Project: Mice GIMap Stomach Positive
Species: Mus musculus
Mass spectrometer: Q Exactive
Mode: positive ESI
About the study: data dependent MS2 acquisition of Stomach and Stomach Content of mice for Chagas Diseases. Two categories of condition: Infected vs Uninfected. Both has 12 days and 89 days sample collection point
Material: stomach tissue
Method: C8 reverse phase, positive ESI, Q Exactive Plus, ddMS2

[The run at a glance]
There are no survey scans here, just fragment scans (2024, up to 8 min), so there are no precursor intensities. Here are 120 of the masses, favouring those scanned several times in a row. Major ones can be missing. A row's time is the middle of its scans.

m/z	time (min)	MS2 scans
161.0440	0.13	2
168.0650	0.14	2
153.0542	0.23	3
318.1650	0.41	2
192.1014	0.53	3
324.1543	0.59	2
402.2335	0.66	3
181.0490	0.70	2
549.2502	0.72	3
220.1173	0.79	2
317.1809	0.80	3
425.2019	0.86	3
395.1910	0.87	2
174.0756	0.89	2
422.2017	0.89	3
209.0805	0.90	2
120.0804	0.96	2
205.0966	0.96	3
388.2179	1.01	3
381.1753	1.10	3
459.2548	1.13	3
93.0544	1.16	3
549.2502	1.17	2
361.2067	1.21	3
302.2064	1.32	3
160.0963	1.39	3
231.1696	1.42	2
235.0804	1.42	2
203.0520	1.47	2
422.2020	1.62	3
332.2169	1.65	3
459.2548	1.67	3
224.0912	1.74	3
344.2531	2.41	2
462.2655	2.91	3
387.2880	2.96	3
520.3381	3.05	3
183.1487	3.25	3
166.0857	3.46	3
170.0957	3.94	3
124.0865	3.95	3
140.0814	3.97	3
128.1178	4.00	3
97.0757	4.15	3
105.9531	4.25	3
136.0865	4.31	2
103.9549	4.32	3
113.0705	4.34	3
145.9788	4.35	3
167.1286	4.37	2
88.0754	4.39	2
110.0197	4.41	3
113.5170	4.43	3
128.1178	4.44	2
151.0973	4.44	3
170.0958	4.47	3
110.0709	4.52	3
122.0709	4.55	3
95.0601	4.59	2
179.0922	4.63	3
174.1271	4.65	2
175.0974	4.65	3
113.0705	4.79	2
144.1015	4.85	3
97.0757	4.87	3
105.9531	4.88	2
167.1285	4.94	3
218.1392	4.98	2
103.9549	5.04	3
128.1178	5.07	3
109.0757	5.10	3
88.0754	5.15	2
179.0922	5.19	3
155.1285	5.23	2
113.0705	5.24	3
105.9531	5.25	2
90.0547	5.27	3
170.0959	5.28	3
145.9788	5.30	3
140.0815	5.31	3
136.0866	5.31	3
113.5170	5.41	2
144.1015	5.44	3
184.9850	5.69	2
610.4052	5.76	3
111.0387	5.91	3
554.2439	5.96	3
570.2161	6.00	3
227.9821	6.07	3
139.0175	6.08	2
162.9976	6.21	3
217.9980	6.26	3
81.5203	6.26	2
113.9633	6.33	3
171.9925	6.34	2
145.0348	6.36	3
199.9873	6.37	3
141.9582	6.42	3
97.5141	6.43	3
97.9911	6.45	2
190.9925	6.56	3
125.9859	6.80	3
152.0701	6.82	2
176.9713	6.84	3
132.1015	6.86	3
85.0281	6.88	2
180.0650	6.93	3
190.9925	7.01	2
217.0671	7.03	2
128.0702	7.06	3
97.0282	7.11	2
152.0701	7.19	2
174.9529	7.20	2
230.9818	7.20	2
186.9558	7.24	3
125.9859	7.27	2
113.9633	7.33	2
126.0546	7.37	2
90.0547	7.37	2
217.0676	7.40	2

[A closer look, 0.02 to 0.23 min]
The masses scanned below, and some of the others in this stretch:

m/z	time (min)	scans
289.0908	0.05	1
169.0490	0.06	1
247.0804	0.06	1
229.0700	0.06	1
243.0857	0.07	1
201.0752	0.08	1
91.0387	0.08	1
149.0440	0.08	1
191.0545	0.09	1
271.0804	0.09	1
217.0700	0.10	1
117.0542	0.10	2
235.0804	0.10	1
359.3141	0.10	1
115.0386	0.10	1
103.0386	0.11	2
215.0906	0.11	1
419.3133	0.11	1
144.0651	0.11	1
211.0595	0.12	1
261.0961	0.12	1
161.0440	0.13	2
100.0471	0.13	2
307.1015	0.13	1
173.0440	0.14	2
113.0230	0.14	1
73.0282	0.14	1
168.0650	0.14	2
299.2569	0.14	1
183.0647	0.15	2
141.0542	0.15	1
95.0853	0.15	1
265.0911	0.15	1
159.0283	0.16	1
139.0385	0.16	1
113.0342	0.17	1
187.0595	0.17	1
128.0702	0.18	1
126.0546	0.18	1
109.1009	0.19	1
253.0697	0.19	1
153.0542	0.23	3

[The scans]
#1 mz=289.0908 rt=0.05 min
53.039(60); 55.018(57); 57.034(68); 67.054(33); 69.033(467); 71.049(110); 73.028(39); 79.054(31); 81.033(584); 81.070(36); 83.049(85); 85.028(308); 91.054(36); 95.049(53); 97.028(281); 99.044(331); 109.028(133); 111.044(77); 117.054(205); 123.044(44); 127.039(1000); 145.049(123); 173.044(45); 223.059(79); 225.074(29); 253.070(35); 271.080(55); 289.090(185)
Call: Ion formula C12H17O8+; adduct and structure open.
Assigned peaks: m/z 53.039 C4H5+; m/z 55.018 C3H3O+; m/z 57.034 C3H5O+; m/z 69.033 C4H5O+; m/z 71.049 C4H7O+; m/z 81.033 C5H5O+; m/z 83.049 C5H7O+; m/z 85.028 C4H5O2+; m/z 95.049 C6H7O+; m/z 97.028 C5H5O2+; m/z 99.044 C5H7O2+; m/z 109.028 C6H5O2+; m/z 111.044 C6H7O2+; m/z 117.054 C5H9O3+; m/z 123.044 C7H7O2+; m/z 127.039 C6H7O3+; m/z 145.049 C6H9O4+; m/z 173.044 C7H9O5+; m/z 223.059 C11H11O5+; m/z 271.080 C12H15O7+ (loss of H2O); m/z 289.090 precursor

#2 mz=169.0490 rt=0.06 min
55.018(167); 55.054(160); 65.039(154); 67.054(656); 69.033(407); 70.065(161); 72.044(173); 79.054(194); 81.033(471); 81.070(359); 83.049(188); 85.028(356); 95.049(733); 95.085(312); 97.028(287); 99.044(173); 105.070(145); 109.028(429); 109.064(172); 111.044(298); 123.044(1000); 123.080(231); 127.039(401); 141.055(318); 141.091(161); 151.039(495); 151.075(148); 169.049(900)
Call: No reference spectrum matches. Formula: undetermined. Neutral losses: H2O to 151.039, CH2O2 to 123.044, C2H4O2 to 109.028, C2H2O3 to 95.049. By mass alone: 141.055 C7H9O3+, 127.039 C6H7O3+, 123.044 C7H7O2+, 111.044 C6H7O2+, 109.064 C7H9O+, 109.028 C6H5O2+, 99.044 C5H7O2+, 97.028 C5H5O2+, 95.049 C6H7O+, 85.028 C4H5O2+, 83.049 C5H7O+, 81.070 C6H9+, 81.033 C5H5O+, 79.054 C6H7+, 69.033 C4H5O+, 67.054 C5H7+, 65.039 C5H5+, 55.054 C4H7+, 55.018 C3H3O+.

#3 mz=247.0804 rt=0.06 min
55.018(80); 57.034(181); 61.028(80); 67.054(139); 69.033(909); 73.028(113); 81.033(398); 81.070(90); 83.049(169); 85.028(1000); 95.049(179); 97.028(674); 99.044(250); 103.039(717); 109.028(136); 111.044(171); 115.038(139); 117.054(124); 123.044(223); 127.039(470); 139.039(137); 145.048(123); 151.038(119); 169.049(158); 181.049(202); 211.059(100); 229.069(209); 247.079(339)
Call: Ion formula C10H15O7+; adduct and structure open.
Assigned peaks: m/z 55.018 C3H3O+; m/z 57.034 C3H5O+; m/z 61.028 C2H5O2+; m/z 67.054 C5H7+; m/z 69.033 C4H5O+; m/z 73.028 C3H5O2+; m/z 81.033 C5H5O+; m/z 81.070 C6H9+; m/z 83.049 C5H7O+; m/z 85.028 C4H5O2+; m/z 95.049 C6H7O+; m/z 97.028 C5H5O2+; m/z 99.044 C5H7O2+; m/z 103.039 C4H7O3+; m/z 109.028 C6H5O2+; m/z 111.044 C6H7O2+; m/z 115.038 C5H7O3+; m/z 117.054 C5H9O3+; m/z 123.044 C7H7O2+; m/z 127.039 C6H7O3+; m/z 139.039 C7H7O3+; m/z 145.048 C6H9O4+; m/z 151.038 C8H7O3+; m/z 169.049 C8H9O4+ (loss of C2H6O3); m/z 181.049 C9H9O4+; m/z 211.059 C10H11O5+ (loss of 2 H2O); m/z 247.079 precursor

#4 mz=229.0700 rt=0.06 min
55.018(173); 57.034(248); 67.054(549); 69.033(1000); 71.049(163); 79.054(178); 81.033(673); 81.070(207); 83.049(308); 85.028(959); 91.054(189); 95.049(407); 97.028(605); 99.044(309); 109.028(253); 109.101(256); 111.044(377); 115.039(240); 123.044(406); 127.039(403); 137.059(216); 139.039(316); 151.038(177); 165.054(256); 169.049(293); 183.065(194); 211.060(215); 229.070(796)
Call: Ion formula C10H13O6+; adduct and structure open.
Assigned peaks: m/z 55.018 C3H3O+; m/z 57.034 C3H5O+; m/z 67.054 C5H7+; m/z 69.033 C4H5O+; m/z 71.049 C4H7O+; m/z 79.054 C6H7+; m/z 81.033 C5H5O+; m/z 81.070 C6H9+; m/z 83.049 C5H7O+; m/z 85.028 C4H5O2+; m/z 91.054 C7H7+; m/z 95.049 C6H7O+; m/z 97.028 C5H5O2+; m/z 99.044 C5H7O2+; m/z 109.028 C6H5O2+; m/z 111.044 C6H7O2+; m/z 115.039 C5H7O3+; m/z 123.044 C7H7O2+; m/z 127.039 C6H7O3+; m/z 137.059 C8H9O2+ (loss of C2H4O4); m/z 139.039 C7H7O3+ (loss of C3H6O3); m/z 151.038 C8H7O3+ (loss of C2H6O3); m/z 165.054 C9H9O3+ (loss of CH2O2 + H2O); m/z 169.049 C8H9O4+ (loss of C2H4O2); m/z 183.065 C9H11O4+ (loss of CH2O2); m/z 211.060 C10H11O5+ (loss of H2O); m/z 229.070 precursor

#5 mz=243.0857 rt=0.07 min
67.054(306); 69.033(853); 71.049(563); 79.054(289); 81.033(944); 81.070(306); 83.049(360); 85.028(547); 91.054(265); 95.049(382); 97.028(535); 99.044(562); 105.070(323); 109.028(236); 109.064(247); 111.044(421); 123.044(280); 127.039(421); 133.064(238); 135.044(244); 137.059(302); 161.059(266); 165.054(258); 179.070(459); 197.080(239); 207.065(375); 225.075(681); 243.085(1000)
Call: Ion formula C11H15O6+; adduct and structure open.
Assigned peaks: m/z 67.054 C5H7+; m/z 69.033 C4H5O+; m/z 71.049 C4H7O+; m/z 79.054 C6H7+; m/z 81.033 C5H5O+; m/z 81.070 C6H9+; m/z 83.049 C5H7O+; m/z 85.028 C4H5O2+; m/z 91.054 C7H7+; m/z 95.049 C6H7O+; m/z 97.028 C5H5O2+; m/z 99.044 C5H7O2+; m/z 105.070 C8H9+; m/z 109.028 C6H5O2+; m/z 109.064 C7H9O+; m/z 111.044 C6H7O2+; m/z 123.044 C7H7O2+; m/z 127.039 C6H7O3+; m/z 133.064 C9H9O+; m/z 135.044 C8H7O2+; m/z 137.059 C8H9O2+; m/z 161.059 C10H9O2+; m/z 165.054 C9H9O3+ (loss of C2H6O3); m/z 179.070 C10H11O3+ (loss of CH2O2 + H2O); m/z 197.080 C10H13O4+ (loss of CH2O2); m/z 207.065 C11H11O4+ (loss of 2 H2O); m/z 225.075 C11H13O5+ (loss of H2O); m/z 243.085 precursor

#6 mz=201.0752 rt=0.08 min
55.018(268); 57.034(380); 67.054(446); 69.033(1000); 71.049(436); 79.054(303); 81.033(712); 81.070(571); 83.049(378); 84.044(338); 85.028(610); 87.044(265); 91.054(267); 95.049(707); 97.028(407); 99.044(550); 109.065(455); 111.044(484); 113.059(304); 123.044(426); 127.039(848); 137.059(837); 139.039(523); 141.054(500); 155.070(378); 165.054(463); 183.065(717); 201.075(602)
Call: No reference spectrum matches. Formula: undetermined. Neutral losses: H2O to 183.065, C2H4O2 to 141.054, CH2O2 + H2O to 137.059, C5H8O4 to 69.033. By mass alone: 155.070 C8H11O3+, 141.054 C7H9O3+, 139.039 C7H7O3+, 137.059 C8H9O2+, 127.039 C6H7O3+, 123.044 C7H7O2+, 113.059 C6H9O2+, 111.044 C6H7O2+, 109.065 C7H9O+, 99.044 C5H7O2+, 97.028 C5H5O2+, 95.049 C6H7O+, 91.054 C7H7+, 87.044 C4H7O2+, 85.028 C4H5O2+, 84.044 C4H6NO+, 83.049 C5H7O+, 81.070 C6H9+, 81.033 C5H5O+, 79.054 C6H7+, 71.049 C4H7O+, 69.033 C4H5O+, 67.054 C5H7+, 57.034 C3H5O+, 55.018 C3H3O+. Often a marker: 91.054 (benzyl or tropylium), 84.044 (glutamate or glutamine fragment); isomers are possible.

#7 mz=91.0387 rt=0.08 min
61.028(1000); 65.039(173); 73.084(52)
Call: Ion C3H7O3+, likely [M+H]+ of C3H6O3; structure open.
Assigned peaks: m/z 61.028 C2H5O2+ (loss of CH2O)
Chance of each structure for C3H6O3 [M+H]+: 3-hydroxypropionic acid, O=C(O)CCO (16%); Dihydroxyacetone, O=C(CO)CO (4%); none of these (80%)

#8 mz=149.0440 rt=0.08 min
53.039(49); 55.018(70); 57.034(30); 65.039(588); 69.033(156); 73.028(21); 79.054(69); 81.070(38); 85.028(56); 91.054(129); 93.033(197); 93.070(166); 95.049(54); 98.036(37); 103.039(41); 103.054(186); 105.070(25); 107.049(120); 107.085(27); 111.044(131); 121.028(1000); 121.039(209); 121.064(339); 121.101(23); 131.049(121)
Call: Best ion formula, uncertain: C5H9O5+. Another ion of the same compound would help confirm this.

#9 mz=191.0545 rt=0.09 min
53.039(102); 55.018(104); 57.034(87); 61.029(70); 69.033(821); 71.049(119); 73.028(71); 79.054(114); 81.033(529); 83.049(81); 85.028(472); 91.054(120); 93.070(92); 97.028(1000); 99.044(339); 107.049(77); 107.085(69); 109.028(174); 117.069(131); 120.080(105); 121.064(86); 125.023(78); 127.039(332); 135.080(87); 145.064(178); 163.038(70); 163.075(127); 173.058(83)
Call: Level 4: C7H10O6 | [M+H]+.
Assigned peaks: m/z 53.039 C4H5+; m/z 55.018 C3H3O+; m/z 57.034 C3H5O+; m/z 61.029 C2H5O2+; m/z 69.033 C4H5O+; m/z 71.049 C4H7O+; m/z 73.028 C3H5O2+; m/z 79.054 C6H7+; m/z 81.033 C5H5O+; m/z 83.049 C5H7O+; m/z 85.028 C4H5O2+; m/z 97.028 C5H5O2+ (loss of C2H6O4); m/z 99.044 C5H7O2+ (loss of C2H4O4); m/z 109.028 C6H5O2+; m/z 125.023 C6H5O3+; m/z 127.039 C6H7O3+ (loss of CH2O2 + H2O)

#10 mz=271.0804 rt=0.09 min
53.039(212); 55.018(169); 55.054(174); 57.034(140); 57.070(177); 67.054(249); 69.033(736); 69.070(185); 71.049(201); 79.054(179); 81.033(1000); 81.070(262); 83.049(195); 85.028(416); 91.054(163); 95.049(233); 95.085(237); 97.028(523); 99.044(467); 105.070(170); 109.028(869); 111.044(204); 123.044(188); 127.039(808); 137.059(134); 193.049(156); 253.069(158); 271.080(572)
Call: Ion formula C12H15O7+; adduct and structure open.
Assigned peaks: m/z 53.039 C4H5+; m/z 55.018 C3H3O+; m/z 55.054 C4H7+; m/z 57.034 C3H5O+; m/z 57.070 C4H9+; m/z 67.054 C5H7+; m/z 69.033 C4H5O+; m/z 69.070 C5H9+; m/z 71.049 C4H7O+; m/z 79.054 C6H7+; m/z 81.033 C5H5O+; m/z 81.070 C6H9+; m/z 83.049 C5H7O+; m/z 85.028 C4H5O2+; m/z 91.054 C7H7+; m/z 95.049 C6H7O+; m/z 95.085 C7H11+; m/z 97.028 C5H5O2+; m/z 99.044 C5H7O2+; m/z 105.070 C8H9+; m/z 109.028 C6H5O2+; m/z 111.044 C6H7O2+; m/z 123.044 C7H7O2+; m/z 127.039 C6H7O3+; m/z 137.059 C8H9O2+; m/z 193.049 C10H9O4+ (loss of C2H6O3); m/z 271.080 precursor

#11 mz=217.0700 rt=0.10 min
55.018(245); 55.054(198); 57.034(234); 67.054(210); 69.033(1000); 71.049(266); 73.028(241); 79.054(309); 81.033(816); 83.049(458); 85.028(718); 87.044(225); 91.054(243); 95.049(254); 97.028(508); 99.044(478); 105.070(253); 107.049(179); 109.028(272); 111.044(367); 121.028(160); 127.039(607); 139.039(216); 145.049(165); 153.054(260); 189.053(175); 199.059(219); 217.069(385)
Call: Formula only (level 4): C9H12O6, [M+H]+.
Assigned peaks: m/z 55.018 C3H3O+; m/z 55.054 C4H7+; m/z 57.034 C3H5O+; m/z 67.054 C5H7+; m/z 69.033 C4H5O+; m/z 71.049 C4H7O+; m/z 73.028 C3H5O2+; m/z 79.054 C6H7+; m/z 81.033 C5H5O+; m/z 83.049 C5H7O+; m/z 85.028 C4H5O2+; m/z 87.044 C4H7O2+; m/z 91.054 C7H7+; m/z 95.049 C6H7O+; m/z 97.028 C5H5O2+; m/z 99.044 C5H7O2+; m/z 105.070 C8H9+; m/z 107.049 C7H7O+; m/z 109.028 C6H5O2+; m/z 111.044 C6H7O2+; m/z 121.028 C7H5O2+; m/z 127.039 C6H7O3+ (loss of C3H6O3); m/z 139.039 C7H7O3+ (loss of C2H6O3); m/z 145.049 C6H9O4+ (loss of C3H4O2); m/z 153.054 C8H9O3+ (loss of CH2O2 + H2O); m/z 199.059 C9H11O5+ (loss of H2O); m/z 217.069 precursor

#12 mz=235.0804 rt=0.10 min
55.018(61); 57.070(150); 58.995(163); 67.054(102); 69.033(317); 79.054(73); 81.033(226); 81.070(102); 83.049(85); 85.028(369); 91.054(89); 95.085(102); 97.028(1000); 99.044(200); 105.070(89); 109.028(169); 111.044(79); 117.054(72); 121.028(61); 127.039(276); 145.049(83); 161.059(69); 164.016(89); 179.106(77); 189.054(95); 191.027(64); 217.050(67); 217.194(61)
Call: Best ion formula, uncertain: C9H15O7+.
Assigned peaks: m/z 55.018 C3H3O+; m/z 57.070 C4H9+; m/z 67.054 C5H7+; m/z 69.033 C4H5O+; m/z 79.054 C6H7+; m/z 81.033 C5H5O+; m/z 81.070 C6H9+; m/z 83.049 C5H7O+; m/z 85.028 C4H5O2+; m/z 91.054 C7H7+; m/z 95.085 C7H11+; m/z 97.028 C5H5O2+; m/z 99.044 C5H7O2+; m/z 105.070 C8H9+; m/z 109.028 C6H5O2+; m/z 111.044 C6H7O2+; m/z 117.054 C5H9O3+; m/z 121.028 C7H5O2+; m/z 127.039 C6H7O3+; m/z 145.049 C6H9O4+ (loss of C3H6O3)

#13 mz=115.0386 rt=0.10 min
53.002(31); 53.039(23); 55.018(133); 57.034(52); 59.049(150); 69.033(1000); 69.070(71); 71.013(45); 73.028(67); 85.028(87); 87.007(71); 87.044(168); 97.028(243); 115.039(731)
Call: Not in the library, but it fragments like Phloroglucinol (Oc1cc(O)cc(O)c1) offset by -12.0000 = -C. That gives C5H6O3 ([M+H]+). Treat the relationship as a lead only.
Assigned peaks: m/z 53.039 C4H5+ (loss of CH2O3); m/z 55.018 C3H3O+ (loss of C2H4O2); m/z 57.034 C3H5O+ (loss of C2H2O2); m/z 59.049 C3H7O+ (loss of C2O2); m/z 69.033 C4H5O+ (loss of CH2O2); m/z 87.044 C4H7O2+ (loss of CO); m/z 97.028 C5H5O2+ (loss of H2O); m/z 115.039 precursor

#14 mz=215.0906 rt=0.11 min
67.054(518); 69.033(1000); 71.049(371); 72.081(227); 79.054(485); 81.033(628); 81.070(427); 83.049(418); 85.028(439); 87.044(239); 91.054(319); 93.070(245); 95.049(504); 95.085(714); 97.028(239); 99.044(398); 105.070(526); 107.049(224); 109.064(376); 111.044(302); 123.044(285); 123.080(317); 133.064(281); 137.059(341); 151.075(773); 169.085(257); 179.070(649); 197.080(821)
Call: Ion C10H15O5+, likely [M+H]+ of C10H14O5; structure open.
Assigned peaks: m/z 67.054 C5H7+; m/z 69.033 C4H5O+; m/z 71.049 C4H7O+; m/z 79.054 C6H7+; m/z 81.033 C5H5O+; m/z 81.070 C6H9+; m/z 83.049 C5H7O+; m/z 85.028 C4H5O2+; m/z 87.044 C4H7O2+; m/z 91.054 C7H7+; m/z 93.070 C7H9+; m/z 95.049 C6H7O+; m/z 95.085 C7H11+; m/z 97.028 C5H5O2+; m/z 99.044 C5H7O2+; m/z 105.070 C8H9+; m/z 107.049 C7H7O+; m/z 109.064 C7H9O+; m/z 111.044 C6H7O2+; m/z 123.044 C7H7O2+ (loss of C3H8O3); m/z 123.080 C8H11O+ (loss of C2H4O4); m/z 133.064 C9H9O+; m/z 137.059 C8H9O2+ (loss of C2H6O3); m/z 151.075 C9H11O2+ (loss of CH2O2 + H2O); m/z 169.085 C9H13O3+ (loss of CH2O2); m/z 179.070 C10H11O3+ (loss of 2 H2O); m/z 197.080 C10H13O4+ (loss of H2O)

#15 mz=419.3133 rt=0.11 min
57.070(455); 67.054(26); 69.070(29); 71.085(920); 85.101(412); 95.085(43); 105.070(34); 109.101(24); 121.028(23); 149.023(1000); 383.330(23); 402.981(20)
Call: Ion C26H43O4+, likely [M+H]+ of C26H42O4; structure open.
Assigned peaks: m/z 57.070 C4H9+; m/z 71.085 C5H11+; m/z 85.101 C6H13+; m/z 95.085 C7H11+; m/z 149.023 C8H5O3+

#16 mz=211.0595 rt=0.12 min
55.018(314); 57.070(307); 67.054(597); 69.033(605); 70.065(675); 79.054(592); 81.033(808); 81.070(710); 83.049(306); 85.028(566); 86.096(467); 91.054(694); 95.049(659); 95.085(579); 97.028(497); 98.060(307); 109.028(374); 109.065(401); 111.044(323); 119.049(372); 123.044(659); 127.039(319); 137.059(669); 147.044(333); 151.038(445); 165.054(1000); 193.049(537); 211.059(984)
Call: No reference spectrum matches. Formula: undetermined. Neutral losses: H2O to 193.049, CH2O2 to 165.054, C2H4O2 to 151.038, C2H2O3 to 137.059. By mass alone: 137.059 C8H9O2+, 127.039 C6H7O3+, 123.044 C7H7O2+, 111.044 C6H7O2+, 109.065 C7H9O+, 109.028 C6H5O2+, 97.028 C5H5O2+, 95.049 C6H7O+, 91.054 C7H7+, 85.028 C4H5O2+, 83.049 C5H7O+, 81.070 C6H9+, 81.033 C5H5O+, 79.054 C6H7+, 69.033 C4H5O+, 67.054 C5H7+, 57.070 C4H9+, 55.018 C3H3O+. Often a marker: 91.054 (benzyl or tropylium); isomers are possible.

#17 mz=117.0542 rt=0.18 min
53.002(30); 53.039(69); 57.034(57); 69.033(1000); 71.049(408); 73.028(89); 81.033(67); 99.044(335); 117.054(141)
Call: Ion formula C5H9O3+; adduct and structure open.
Assigned peaks: m/z 53.039 C4H5+ (loss of CH2O2 + H2O); m/z 57.034 C3H5O+ (loss of C2H4O2); m/z 69.033 C4H5O+ (loss of CH4O2); m/z 71.049 C4H7O+ (loss of CH2O2); m/z 73.028 C3H5O2+ (loss of C2H4O); m/z 81.033 C5H5O+ (loss of 2 H2O); m/z 99.044 C5H7O2+ (loss of H2O); m/z 117.054 precursor

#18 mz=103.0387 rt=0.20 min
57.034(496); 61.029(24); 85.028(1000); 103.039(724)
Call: Ion C4H7O3+, likely [M+H]+ of C4H6O3; structure open.
Assigned peaks: m/z 57.034 C3H5O+ (loss of CH2O2); m/z 85.028 C4H5O2+ (loss of H2O); m/z 103.039 precursor
Chance of each structure for C4H6O3 [M+H]+: Acetoacetic acid, CC(=O)CC(=O)O (26%); Succinic acid semialdehyde, O=CCCC(=O)O (9%); none of these (65%)

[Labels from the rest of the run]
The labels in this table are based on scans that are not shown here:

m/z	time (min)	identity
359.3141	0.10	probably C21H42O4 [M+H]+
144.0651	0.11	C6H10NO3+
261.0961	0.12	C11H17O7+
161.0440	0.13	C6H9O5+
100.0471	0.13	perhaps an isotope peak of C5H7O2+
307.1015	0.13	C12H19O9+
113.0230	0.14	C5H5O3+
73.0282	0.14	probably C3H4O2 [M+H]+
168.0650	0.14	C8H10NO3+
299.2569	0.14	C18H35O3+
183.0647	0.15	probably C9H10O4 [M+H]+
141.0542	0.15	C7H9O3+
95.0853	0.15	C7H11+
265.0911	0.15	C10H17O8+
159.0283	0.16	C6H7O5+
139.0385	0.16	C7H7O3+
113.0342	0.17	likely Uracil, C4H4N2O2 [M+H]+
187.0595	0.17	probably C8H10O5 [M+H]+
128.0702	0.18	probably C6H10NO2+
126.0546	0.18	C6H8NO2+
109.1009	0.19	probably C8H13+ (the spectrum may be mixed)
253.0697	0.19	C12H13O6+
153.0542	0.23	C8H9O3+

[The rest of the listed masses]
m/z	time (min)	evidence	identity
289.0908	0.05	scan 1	C12H17O8+
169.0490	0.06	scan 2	no label
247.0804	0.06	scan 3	C10H15O7+
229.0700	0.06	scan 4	C10H13O6+
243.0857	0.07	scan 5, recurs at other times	C11H15O6+ (perhaps background, or a peak's tail)
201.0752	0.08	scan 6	no label
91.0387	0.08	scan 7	probably C3H6O3 [M+H]+
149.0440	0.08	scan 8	tentatively C5H9O5+
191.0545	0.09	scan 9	probably C7H10O6 [M+H]+
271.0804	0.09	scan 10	C12H15O7+
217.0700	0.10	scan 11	probably C9H12O6 [M+H]+
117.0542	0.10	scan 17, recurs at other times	C5H9O3+ (perhaps background, or a peak's tail)
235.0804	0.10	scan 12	tentatively C9H15O7+
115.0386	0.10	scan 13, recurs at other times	probably C5H6O3 [M+H]+ (perhaps background, or a peak's tail)
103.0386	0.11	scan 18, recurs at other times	probably C4H6O3 [M+H]+ (perhaps background, or a peak's tail)
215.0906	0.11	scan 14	probably C10H14O5 [M+H]+
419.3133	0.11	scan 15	probably C26H42O4 [M+H]+
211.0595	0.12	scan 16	no label
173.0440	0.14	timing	probably [M+H-H2O]+ of the molecule that gives 191.0545 (C7H10O6)

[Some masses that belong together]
- At 0.09 min, 2 masses probably come from one molecule, C7H10O6: 191.0545 [M+H]+ and 173.0440 [M+H-H2O]+.